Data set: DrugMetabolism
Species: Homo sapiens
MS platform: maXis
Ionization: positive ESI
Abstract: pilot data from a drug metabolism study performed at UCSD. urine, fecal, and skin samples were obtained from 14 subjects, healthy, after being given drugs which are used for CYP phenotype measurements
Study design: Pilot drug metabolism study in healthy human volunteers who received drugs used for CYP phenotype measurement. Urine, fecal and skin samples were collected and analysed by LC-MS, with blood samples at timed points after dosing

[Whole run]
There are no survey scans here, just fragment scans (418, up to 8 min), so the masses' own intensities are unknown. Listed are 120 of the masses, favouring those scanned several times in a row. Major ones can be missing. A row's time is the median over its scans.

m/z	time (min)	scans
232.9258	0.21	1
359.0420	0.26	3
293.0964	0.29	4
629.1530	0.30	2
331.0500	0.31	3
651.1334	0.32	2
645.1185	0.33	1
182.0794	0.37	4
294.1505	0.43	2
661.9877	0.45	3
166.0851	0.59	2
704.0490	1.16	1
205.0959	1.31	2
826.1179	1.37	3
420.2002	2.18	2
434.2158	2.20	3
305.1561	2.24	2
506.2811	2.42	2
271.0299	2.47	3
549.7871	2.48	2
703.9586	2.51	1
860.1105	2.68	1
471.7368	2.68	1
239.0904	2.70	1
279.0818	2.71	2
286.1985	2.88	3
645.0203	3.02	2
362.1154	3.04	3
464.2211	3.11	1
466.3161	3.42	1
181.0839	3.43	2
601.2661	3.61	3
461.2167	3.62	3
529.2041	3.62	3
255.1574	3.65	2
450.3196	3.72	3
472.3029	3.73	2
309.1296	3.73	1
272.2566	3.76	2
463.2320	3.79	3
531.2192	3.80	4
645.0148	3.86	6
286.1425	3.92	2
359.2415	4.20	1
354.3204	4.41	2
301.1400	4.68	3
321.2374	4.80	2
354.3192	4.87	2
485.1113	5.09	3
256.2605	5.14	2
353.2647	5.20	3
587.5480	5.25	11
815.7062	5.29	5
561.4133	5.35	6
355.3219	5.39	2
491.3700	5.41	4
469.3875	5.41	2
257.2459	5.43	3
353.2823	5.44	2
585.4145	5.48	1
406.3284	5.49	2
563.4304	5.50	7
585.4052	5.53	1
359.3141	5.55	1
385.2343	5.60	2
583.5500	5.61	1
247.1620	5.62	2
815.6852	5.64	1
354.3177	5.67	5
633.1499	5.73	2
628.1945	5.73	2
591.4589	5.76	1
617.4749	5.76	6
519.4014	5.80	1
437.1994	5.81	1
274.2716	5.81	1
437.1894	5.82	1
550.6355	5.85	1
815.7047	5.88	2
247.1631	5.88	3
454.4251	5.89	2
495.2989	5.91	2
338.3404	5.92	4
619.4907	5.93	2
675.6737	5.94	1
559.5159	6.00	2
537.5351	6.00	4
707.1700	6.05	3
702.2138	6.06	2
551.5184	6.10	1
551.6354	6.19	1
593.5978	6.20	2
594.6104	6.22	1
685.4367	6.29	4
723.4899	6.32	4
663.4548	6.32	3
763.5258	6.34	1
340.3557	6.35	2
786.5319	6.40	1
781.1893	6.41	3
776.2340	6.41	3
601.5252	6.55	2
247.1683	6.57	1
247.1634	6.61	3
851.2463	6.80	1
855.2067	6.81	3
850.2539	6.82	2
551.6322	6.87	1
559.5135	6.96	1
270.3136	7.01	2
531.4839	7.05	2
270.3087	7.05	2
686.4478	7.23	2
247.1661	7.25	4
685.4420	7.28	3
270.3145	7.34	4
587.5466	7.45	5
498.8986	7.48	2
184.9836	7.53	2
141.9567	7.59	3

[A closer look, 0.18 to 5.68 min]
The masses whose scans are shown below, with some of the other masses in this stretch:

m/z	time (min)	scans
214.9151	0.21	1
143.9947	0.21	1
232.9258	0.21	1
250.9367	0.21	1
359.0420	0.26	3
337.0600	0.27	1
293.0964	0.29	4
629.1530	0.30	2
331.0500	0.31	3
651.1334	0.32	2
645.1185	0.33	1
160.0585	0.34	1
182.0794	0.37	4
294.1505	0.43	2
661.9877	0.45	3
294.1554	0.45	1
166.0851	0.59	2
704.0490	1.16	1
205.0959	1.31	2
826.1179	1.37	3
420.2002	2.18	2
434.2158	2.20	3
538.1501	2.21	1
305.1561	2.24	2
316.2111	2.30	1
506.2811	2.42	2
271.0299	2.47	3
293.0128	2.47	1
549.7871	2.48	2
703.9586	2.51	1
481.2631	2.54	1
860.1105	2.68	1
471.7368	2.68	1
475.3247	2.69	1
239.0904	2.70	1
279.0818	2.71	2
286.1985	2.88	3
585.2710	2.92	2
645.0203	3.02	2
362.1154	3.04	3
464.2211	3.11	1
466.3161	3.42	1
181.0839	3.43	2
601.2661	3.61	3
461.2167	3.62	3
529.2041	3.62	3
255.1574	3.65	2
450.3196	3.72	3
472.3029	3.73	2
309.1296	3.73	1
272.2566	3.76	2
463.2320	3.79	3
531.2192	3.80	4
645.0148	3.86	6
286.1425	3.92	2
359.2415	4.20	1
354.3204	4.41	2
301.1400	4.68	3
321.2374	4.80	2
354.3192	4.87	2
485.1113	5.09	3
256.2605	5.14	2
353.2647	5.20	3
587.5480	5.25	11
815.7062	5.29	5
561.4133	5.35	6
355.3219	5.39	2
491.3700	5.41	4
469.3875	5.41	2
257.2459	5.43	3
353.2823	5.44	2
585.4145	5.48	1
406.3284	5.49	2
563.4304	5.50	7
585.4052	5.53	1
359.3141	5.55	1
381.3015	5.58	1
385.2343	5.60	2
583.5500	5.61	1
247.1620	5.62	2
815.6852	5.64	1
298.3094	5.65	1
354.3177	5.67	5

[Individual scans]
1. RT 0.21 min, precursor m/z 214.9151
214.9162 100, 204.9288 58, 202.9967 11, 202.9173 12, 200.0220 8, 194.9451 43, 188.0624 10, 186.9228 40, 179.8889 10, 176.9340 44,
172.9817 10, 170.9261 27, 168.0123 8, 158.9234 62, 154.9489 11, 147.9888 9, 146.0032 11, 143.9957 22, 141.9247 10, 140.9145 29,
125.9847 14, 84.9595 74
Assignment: Precursor loses CO2 to 170.9261, C2H2O3 to 140.9145.

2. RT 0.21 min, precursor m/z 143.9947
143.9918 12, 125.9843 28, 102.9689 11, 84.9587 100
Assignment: Likely inorganic or metal-containing ion. Estimated probability 0.80.

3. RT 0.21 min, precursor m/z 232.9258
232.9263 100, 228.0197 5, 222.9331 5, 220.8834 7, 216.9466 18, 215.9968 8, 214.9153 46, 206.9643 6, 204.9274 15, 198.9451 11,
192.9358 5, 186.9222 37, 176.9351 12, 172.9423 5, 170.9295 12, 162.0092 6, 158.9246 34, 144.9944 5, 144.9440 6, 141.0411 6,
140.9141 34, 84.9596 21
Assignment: Likely inorganic or metal-containing ion. A better scan would help confirm this. Estimated probability 0.72.

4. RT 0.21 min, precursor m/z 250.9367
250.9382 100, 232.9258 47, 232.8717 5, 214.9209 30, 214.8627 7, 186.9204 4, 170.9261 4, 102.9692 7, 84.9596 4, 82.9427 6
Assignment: Likely inorganic or metal-containing ion. Estimated probability 0.80.

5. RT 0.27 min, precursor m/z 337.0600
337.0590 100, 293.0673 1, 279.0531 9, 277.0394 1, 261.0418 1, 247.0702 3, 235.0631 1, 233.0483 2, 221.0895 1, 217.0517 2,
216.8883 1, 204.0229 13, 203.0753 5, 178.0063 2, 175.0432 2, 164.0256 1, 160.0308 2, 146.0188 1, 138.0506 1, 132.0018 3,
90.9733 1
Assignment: Tentative formulas, best first: C13H13N4O5S+, score 0.23.

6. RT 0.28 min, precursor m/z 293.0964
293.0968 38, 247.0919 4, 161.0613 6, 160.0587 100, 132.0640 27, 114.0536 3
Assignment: C10H16N2O8, seen as [M+H]+. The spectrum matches EDTA, N(CCN(CC(=O)O)CC(=O)O)(CC(=O)O)CC(=O)O (MSI level 2). Class: Organic acids and derivatives > Carboxylic acids and derivatives.
Peak formulas, by exact mass:
293.0968 precursor
247.0919 C9H15N2O6+ (loss of CH2O2)
160.0587 C6H10NO4+
132.0640 C5H10NO3+
114.0536 C5H8NO2+

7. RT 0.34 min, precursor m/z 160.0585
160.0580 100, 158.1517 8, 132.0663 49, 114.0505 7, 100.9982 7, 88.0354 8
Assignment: Tentative composition C6H10NO4+. A better scan would help confirm this. Estimated probability 0.90.
Ranked candidates:
2-(2-oxomorpholin-4-yl)acetic acid, O=C(O)CN1CCOC(=O)C1 as [M+H]+: 0.09
N-(2-hydroxyethyl)iminodiacetic acid, O=C(O)CN(CCO)CC(=O)O as [M+H-H2O]+: 0.06
something else: 0.85
Peak formulas, by exact mass:
160.0580 precursor
132.0663 C5H10NO3+ (loss of CO)

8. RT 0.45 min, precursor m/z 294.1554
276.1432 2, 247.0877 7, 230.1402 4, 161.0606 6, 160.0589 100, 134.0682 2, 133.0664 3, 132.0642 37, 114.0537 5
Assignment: Likely formula C12H23NO7 ([M+H]+, ion C12H24NO7+). Estimated probability 0.77. Likely class: Carboxylic acids and derivatives.
Peak formulas, by exact mass:
160.0589 C6H10NO4+
132.0642 C5H10NO3+
114.0537 C5H8NO2+

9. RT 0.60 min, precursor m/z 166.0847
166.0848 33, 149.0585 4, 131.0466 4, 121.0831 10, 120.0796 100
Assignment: Ion formula C9H12NO2+; adduct and structure open. Estimated probability 0.92.
Peak formulas, by exact mass:
166.0848 precursor
149.0585 C9H9O2+ (loss of NH3)
120.0796 C8H10N+ (loss of CH2O2)

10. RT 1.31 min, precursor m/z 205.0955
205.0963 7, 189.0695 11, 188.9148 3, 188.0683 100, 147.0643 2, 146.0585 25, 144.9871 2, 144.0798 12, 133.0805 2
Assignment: [M+H]+ of C11H12N2O2, probably Tryptophan, NC(Cc1c[nH]c2ccccc12)C(=O)O. Estimated probability 0.83. Likely class: Indoles and derivatives.
Ranked candidates for C11H12N2O2 [M+H]+:
Tryptophan, NC(Cc1c[nH]c2ccccc12)C(=O)O: 0.83
something else: 0.17
Peak formulas, by exact mass:
205.0963 precursor
188.0683 C11H10NO2+ (loss of NH3)
146.0585 C9H8NO+ (loss of C2H5NO)
144.0798 C10H10N+ (loss of CH3NO2)

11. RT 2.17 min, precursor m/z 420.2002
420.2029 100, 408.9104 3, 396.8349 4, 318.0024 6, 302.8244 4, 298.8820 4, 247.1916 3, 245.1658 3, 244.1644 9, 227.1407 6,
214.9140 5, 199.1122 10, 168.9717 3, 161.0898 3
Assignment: Tentative composition C22H30NO7+.

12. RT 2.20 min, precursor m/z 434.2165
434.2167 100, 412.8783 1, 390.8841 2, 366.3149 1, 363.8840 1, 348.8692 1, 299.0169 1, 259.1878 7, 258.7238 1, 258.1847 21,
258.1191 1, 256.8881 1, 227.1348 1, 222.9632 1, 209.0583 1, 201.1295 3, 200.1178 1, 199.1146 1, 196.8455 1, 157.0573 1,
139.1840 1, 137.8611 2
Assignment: Tentative composition C23H32NO7+. A better scan would help confirm this. Estimated probability 0.74.
Ranked candidates for C23H31NO7 [M+H]+:
dextrorphan O-glucuronide, CN1CCC23CCCCC2C1Cc1ccc(OC2OC(C(=O)O)C(O)C(O)C2O)cc13: 0.24
CN1CCC23CCC1CC2CCc1ccc(OC2OC(C(=O)O)C(O)C(O)C2O)cc13: 0.03
something else: 0.73
Peak formulas, by exact mass:
434.2167 precursor
258.1847 C17H24NO+
209.0583 C14H9O2+

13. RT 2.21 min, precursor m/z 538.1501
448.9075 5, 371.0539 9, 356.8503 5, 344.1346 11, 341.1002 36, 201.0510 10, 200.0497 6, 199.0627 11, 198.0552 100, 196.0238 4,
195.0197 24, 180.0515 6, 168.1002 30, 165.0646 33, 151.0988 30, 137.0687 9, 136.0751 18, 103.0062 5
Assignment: Tentative composition C23H28N3O10S+. Estimated probability 0.58.
Peak formulas, by exact mass:
199.0627 C6H15O5S+
168.1002 C9H14NO2+
165.0646 C8H9N2O2+
137.0687 C7H9N2O+
136.0751 C8H10NO+

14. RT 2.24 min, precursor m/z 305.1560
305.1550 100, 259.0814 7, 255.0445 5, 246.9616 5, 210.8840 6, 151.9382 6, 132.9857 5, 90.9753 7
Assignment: Tentative composition C12H26NaO7+. This ion alone may not settle the call.

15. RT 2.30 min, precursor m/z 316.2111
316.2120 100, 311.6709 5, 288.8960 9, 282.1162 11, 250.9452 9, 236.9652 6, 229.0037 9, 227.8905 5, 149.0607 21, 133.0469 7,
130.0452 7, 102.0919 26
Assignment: Tentative composition C16H30NO5+. A better scan would help confirm this.

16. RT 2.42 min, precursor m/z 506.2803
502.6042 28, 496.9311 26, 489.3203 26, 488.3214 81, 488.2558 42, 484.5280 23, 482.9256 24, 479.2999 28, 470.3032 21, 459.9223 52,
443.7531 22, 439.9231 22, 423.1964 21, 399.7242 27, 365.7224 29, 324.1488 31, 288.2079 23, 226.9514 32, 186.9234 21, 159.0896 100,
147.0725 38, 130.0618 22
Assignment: Precursor loses HCl to 470.3032.

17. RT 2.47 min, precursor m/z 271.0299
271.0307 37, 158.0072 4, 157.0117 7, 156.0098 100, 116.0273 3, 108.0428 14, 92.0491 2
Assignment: Neutral formula C9H10N4O2S2 ([M+H]+); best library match sulfamethizole, SMILES Cc1nnc(NS(=O)(=O)c2ccc(N)cc2)s1. Belongs to Benzene and substituted derivatives.
Peak formulas, by exact mass:
271.0307 precursor
158.0072 C6H8NS2+
156.0098 C6H6NO2S+
116.0273 C3H6N3S+
92.0491 C6H6N+

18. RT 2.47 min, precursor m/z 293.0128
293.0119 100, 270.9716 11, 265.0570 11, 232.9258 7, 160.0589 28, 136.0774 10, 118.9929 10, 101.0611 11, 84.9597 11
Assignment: Appears at about the same time as scan 17, and together they fit one molecule, C9H10N4O2S2, as [M+H]+ there and [M+Na]+ here. That would make the ion C9H10N4NaO2S2+.

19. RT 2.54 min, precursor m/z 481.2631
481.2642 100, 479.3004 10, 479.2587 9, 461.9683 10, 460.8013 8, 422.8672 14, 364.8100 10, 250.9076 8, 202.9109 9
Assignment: Tentative composition C20H42NaO11+. This ion alone may not settle the call.

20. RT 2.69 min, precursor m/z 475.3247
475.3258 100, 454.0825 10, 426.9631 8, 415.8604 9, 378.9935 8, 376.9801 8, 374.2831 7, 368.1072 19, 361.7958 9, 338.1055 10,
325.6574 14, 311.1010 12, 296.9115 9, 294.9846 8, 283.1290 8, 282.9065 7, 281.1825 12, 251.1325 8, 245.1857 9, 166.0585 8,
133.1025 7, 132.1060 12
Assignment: Ion formula C24H44N4NaO4+; adduct and structure open. This ion alone may not settle the call.

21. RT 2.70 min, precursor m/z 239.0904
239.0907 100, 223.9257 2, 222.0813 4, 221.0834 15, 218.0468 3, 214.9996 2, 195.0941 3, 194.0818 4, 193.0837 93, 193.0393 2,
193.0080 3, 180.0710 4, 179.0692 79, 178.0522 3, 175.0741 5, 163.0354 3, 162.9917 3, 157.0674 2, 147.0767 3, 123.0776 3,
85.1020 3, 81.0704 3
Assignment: Likely formula C12H14O5 ([M+H]+, ion C12H15O5+). A better scan would help confirm this. Estimated probability 0.90.
Ranked candidates for C12H14O5 [M+H]+:
3-carboxy-4-methyl-5-propylene-2-furanpropanoic acid, CC=Cc1oc(CCC(=O)O)c(C(=O)O)c1C: 0.19
3,4-dimethyl-5-carboxyethyl-2-furanacrylic acid, Cc1c(C=CC(=O)O)oc(CCC(=O)O)c1C: 0.04
something else: 0.77
Peak formulas, by exact mass:
239.0907 precursor
193.0837 C11H13O3+ (loss of CH2O2)
179.0692 C10H11O3+ (loss of C2H4O2)
175.0741 C11H11O2+ (loss of CH2O2 + H2O)

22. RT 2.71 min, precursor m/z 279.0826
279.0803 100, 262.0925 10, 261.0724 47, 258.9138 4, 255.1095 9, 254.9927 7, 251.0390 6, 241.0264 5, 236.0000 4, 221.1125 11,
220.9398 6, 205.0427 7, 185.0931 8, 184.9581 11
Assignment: Tentative composition C12H16NaO6+. A better scan would help confirm this.

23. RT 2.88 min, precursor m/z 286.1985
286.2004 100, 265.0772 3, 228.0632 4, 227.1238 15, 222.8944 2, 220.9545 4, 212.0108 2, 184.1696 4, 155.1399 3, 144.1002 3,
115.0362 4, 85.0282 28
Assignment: Tentative composition C15H28NO4+. Estimated probability 0.54. Likely class: Fatty Acyls.
Peak formulas, by exact mass:
286.2004 precursor
184.1696 C11H22NO+
144.1002 C7H14NO2+
85.0282 C4H5O2+

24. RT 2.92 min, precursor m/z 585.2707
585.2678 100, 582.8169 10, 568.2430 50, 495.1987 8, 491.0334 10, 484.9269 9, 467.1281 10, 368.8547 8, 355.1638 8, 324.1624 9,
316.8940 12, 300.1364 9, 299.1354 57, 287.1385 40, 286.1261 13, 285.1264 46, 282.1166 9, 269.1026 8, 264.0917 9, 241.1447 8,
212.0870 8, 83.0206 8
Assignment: Tentative composition C33H37N4O6+. Estimated probability 0.66. Likely class: Tetrapyrroles and derivatives.
Peak formulas, by exact mass:
585.2678 precursor
568.2430 C33H34N3O6+ (loss of NH3)
495.1987 C29H27N4O4+ (loss of C4H10O2)
355.1638 C20H23N2O4+
287.1385 C16H19N2O3+
286.1261 C13H20NO6+
285.1264 C21H17O+
212.0870 C5H14N3O6+

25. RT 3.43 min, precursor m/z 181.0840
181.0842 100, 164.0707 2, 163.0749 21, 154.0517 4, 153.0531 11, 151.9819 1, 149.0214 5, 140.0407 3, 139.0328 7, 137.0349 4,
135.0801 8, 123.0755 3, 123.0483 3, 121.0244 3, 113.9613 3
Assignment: Tentative composition C10H13O3+. Estimated probability 0.50.
Peak formulas, by exact mass:
181.0842 precursor
163.0749 C10H11O2+ (loss of H2O)
153.0531 C8H9O3+ (loss of C2H4)
135.0801 C9H11O+ (loss of CH2O2)

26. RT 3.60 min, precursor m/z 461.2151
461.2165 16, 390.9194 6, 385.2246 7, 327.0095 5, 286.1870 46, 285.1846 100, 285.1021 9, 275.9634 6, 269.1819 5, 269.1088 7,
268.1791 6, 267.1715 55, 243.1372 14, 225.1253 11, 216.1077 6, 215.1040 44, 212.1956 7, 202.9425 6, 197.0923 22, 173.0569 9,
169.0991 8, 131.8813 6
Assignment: Ion formula C25H33O8+; adduct and structure open. A better scan would help confirm this. Estimated probability 0.93.
Peak formulas, by exact mass:
461.2165 precursor
285.1846 C19H25O2+
267.1715 C19H23O+
243.1372 C16H19O2+
225.1253 C16H17O+
215.1040 C14H15O2+
169.0991 C13H13+

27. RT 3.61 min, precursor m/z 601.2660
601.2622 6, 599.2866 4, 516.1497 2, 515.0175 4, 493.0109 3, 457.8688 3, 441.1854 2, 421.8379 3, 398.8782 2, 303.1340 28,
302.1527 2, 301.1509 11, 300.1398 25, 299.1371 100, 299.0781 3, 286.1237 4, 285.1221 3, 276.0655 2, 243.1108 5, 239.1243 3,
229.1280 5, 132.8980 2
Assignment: Likely formula C33H36N4O7 ([M+H]+, ion C33H37N4O7+). Estimated probability 0.90. Likely class: Tetrapyrroles and derivatives.
Peak formulas, by exact mass:
601.2622 precursor
299.1371 C17H19N2O3+
286.1237 C20H16NO+
243.1108 C14H15N2O2+
229.1280 C9H17N4O3+

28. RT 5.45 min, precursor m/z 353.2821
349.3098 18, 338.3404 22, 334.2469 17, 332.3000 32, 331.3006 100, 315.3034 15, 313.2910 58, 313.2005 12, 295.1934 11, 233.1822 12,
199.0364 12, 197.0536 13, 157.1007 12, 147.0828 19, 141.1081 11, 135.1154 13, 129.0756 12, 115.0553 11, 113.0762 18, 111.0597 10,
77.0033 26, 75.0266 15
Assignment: By mass alone: 157.1007 C12H13+.

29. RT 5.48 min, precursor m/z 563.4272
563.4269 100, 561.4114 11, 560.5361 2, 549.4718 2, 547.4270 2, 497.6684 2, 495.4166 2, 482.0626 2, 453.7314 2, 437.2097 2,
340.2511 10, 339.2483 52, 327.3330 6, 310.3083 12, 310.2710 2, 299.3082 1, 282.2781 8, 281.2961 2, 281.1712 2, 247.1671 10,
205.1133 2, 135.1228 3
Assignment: Likely formula C32H60O6 ([M+Na]+, ion C32H60NaO6+). A better scan would help confirm this. Estimated probability 0.72.

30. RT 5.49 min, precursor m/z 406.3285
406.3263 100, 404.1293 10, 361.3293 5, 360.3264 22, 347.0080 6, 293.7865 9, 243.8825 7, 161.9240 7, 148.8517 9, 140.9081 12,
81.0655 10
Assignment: Tentative composition C25H44NO3+. A better scan would help confirm this.

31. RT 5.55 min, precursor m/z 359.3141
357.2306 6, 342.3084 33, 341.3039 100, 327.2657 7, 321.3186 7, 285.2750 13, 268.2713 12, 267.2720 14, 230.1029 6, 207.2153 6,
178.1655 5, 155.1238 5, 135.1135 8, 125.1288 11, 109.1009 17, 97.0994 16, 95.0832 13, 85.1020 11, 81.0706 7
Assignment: Likely formula C21H42O4 ([M+H]+, ion C21H43O4+). Estimated probability 0.95.
Peak formulas, by exact mass:
341.3039 C21H41O3+ (loss of H2O)
285.2750 C18H37O2+ (loss of C3H6O2)
109.1009 C8H13+
97.0994 C7H13+
85.1020 C6H13+
81.0706 C6H9+

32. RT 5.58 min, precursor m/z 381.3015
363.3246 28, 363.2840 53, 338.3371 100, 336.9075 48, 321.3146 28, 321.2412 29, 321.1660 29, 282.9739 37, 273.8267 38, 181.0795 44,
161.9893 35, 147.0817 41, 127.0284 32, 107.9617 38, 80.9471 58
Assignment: Tentative composition C21H42NaO4+. This ion alone may not settle the call.

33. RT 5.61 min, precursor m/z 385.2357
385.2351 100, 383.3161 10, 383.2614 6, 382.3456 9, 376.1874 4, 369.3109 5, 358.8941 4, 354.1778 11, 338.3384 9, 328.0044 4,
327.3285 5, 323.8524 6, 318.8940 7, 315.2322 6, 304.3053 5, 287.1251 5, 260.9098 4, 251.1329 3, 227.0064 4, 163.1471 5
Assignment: Ion formula C22H34NaO4+; adduct and structure open. This ion alone may not settle the call.

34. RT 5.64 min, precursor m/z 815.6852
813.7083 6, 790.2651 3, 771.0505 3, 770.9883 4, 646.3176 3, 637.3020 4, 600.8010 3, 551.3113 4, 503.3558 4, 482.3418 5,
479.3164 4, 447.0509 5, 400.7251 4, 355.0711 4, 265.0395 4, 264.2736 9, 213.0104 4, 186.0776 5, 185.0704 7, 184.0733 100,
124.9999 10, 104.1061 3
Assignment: A weak lead: SM 42:2;O2, C47H93N2O6P, [M+H]+. What was isolated is the M+2 isotope of that ion. Estimated probability 0.57.

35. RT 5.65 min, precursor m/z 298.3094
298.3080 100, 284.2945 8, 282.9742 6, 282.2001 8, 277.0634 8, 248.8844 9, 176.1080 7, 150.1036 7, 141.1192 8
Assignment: Tentative composition C19H40NO+.

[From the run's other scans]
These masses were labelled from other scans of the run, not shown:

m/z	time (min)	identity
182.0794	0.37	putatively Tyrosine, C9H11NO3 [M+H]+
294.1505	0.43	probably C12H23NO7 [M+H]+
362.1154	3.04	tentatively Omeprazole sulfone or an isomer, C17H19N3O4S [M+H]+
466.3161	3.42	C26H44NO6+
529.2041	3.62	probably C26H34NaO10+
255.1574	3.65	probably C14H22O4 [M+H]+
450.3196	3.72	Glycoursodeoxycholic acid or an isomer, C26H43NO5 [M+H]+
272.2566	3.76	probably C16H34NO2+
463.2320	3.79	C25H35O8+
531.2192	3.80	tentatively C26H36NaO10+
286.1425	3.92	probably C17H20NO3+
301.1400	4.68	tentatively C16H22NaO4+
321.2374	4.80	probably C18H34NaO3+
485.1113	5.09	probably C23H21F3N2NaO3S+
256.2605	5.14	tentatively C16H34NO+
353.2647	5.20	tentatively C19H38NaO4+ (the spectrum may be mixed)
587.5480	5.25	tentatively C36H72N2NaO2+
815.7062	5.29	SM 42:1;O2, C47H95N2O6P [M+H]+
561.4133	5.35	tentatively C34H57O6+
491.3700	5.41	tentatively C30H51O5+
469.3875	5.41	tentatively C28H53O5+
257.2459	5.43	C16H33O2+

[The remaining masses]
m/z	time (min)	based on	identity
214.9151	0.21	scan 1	no label
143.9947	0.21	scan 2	probably an inorganic or metal-containing ion
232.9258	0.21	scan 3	probably an inorganic or metal-containing ion
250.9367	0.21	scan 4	probably an inorganic or metal-containing ion
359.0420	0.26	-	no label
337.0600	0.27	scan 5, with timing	probably [M+2Na-H]+ of the molecule that gives 293.0964 (putatively EDTA), usually a lab contaminant
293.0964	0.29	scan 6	putatively EDTA, C10H16N2O8 [M+H]+, usually a lab contaminant
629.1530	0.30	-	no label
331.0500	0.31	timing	probably [M+K]+ of the molecule that gives 293.0964 (putatively EDTA), usually a lab contaminant
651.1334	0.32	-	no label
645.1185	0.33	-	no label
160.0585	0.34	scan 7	tentatively C6H10NO4+
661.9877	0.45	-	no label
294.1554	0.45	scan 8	probably C12H23NO7 [M+H]+
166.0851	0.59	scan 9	C9H12NO2+
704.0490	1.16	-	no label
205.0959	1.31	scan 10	likely Tryptophan, C11H12N2O2 [M+H]+
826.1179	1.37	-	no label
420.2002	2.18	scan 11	tentatively C22H30NO7+
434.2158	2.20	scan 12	tentatively C23H32NO7+
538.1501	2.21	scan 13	tentatively C23H28N3O10S+
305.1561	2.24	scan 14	tentatively C12H26NaO7+
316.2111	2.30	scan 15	tentatively C16H30NO5+
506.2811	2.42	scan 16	no label
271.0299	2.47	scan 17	putatively sulfamethizole, C9H10N4O2S2 [M+H]+, often an added standard
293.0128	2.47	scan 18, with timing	probably [M+Na]+ of the molecule that gives 271.0299 (putatively sulfamethizole), often an added standard
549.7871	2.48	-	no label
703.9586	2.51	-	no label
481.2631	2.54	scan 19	tentatively C20H42NaO11+
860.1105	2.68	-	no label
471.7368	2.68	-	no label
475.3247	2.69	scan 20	probably C24H44N4NaO4+
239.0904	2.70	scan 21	probably C12H14O5 [M+H]+
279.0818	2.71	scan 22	tentatively C12H16NaO6+
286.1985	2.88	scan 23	tentatively C15H28NO4+
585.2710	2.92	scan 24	tentatively C33H37N4O6+
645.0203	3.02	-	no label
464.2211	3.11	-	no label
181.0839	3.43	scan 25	tentatively C10H13O3+
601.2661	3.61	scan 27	probably C33H36N4O7 [M+H]+
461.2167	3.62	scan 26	probably C25H33O8+
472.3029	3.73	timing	probably [M+Na]+ of the molecule that gives 450.3196 (Glycoursodeoxycholic acid or an isomer)
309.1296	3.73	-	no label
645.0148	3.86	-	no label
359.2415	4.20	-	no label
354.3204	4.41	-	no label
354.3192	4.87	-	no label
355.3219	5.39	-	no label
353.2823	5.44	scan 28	no label
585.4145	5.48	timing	probably [M+2Na-H]+ of the molecule that gives 563.4304 (C32H60O6)
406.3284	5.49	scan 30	tentatively C25H44NO3+
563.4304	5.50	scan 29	probably C32H60O6 [M+Na]+
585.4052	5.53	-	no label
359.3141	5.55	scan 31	probably C21H42O4 [M+H]+
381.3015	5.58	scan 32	tentatively C21H42NaO4+
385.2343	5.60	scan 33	probably C22H34NaO4+
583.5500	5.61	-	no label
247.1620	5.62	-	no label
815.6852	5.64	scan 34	perhaps an isotope peak of C47H94N2O6P+
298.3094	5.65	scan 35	tentatively C19H40NO+
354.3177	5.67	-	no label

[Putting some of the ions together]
- At 0.29 min, 3 masses probably come from one molecule, putatively EDTA (C10H16N2O8), usually a lab contaminant: 293.0964 [M+H]+, 331.0500 [M+K]+ and 337.0600 [M+2Na-H]+.
- At 2.47 min, 2 masses probably come from one molecule, putatively sulfamethizole (C9H10N4O2S2), often an added standard: 271.0299 [M+H]+ and 293.0128 [M+Na]+.
- At 3.72 min, 2 masses probably come from one molecule, Glycoursodeoxycholic acid or an isomer (C26H43NO5): 450.3196 [M+H]+ and 472.3029 [M+Na]+.
- At 5.50 min, 2 masses probably come from one molecule, C32H60O6: 563.4304 [M+Na]+ and 585.4145 [M+2Na-H]+.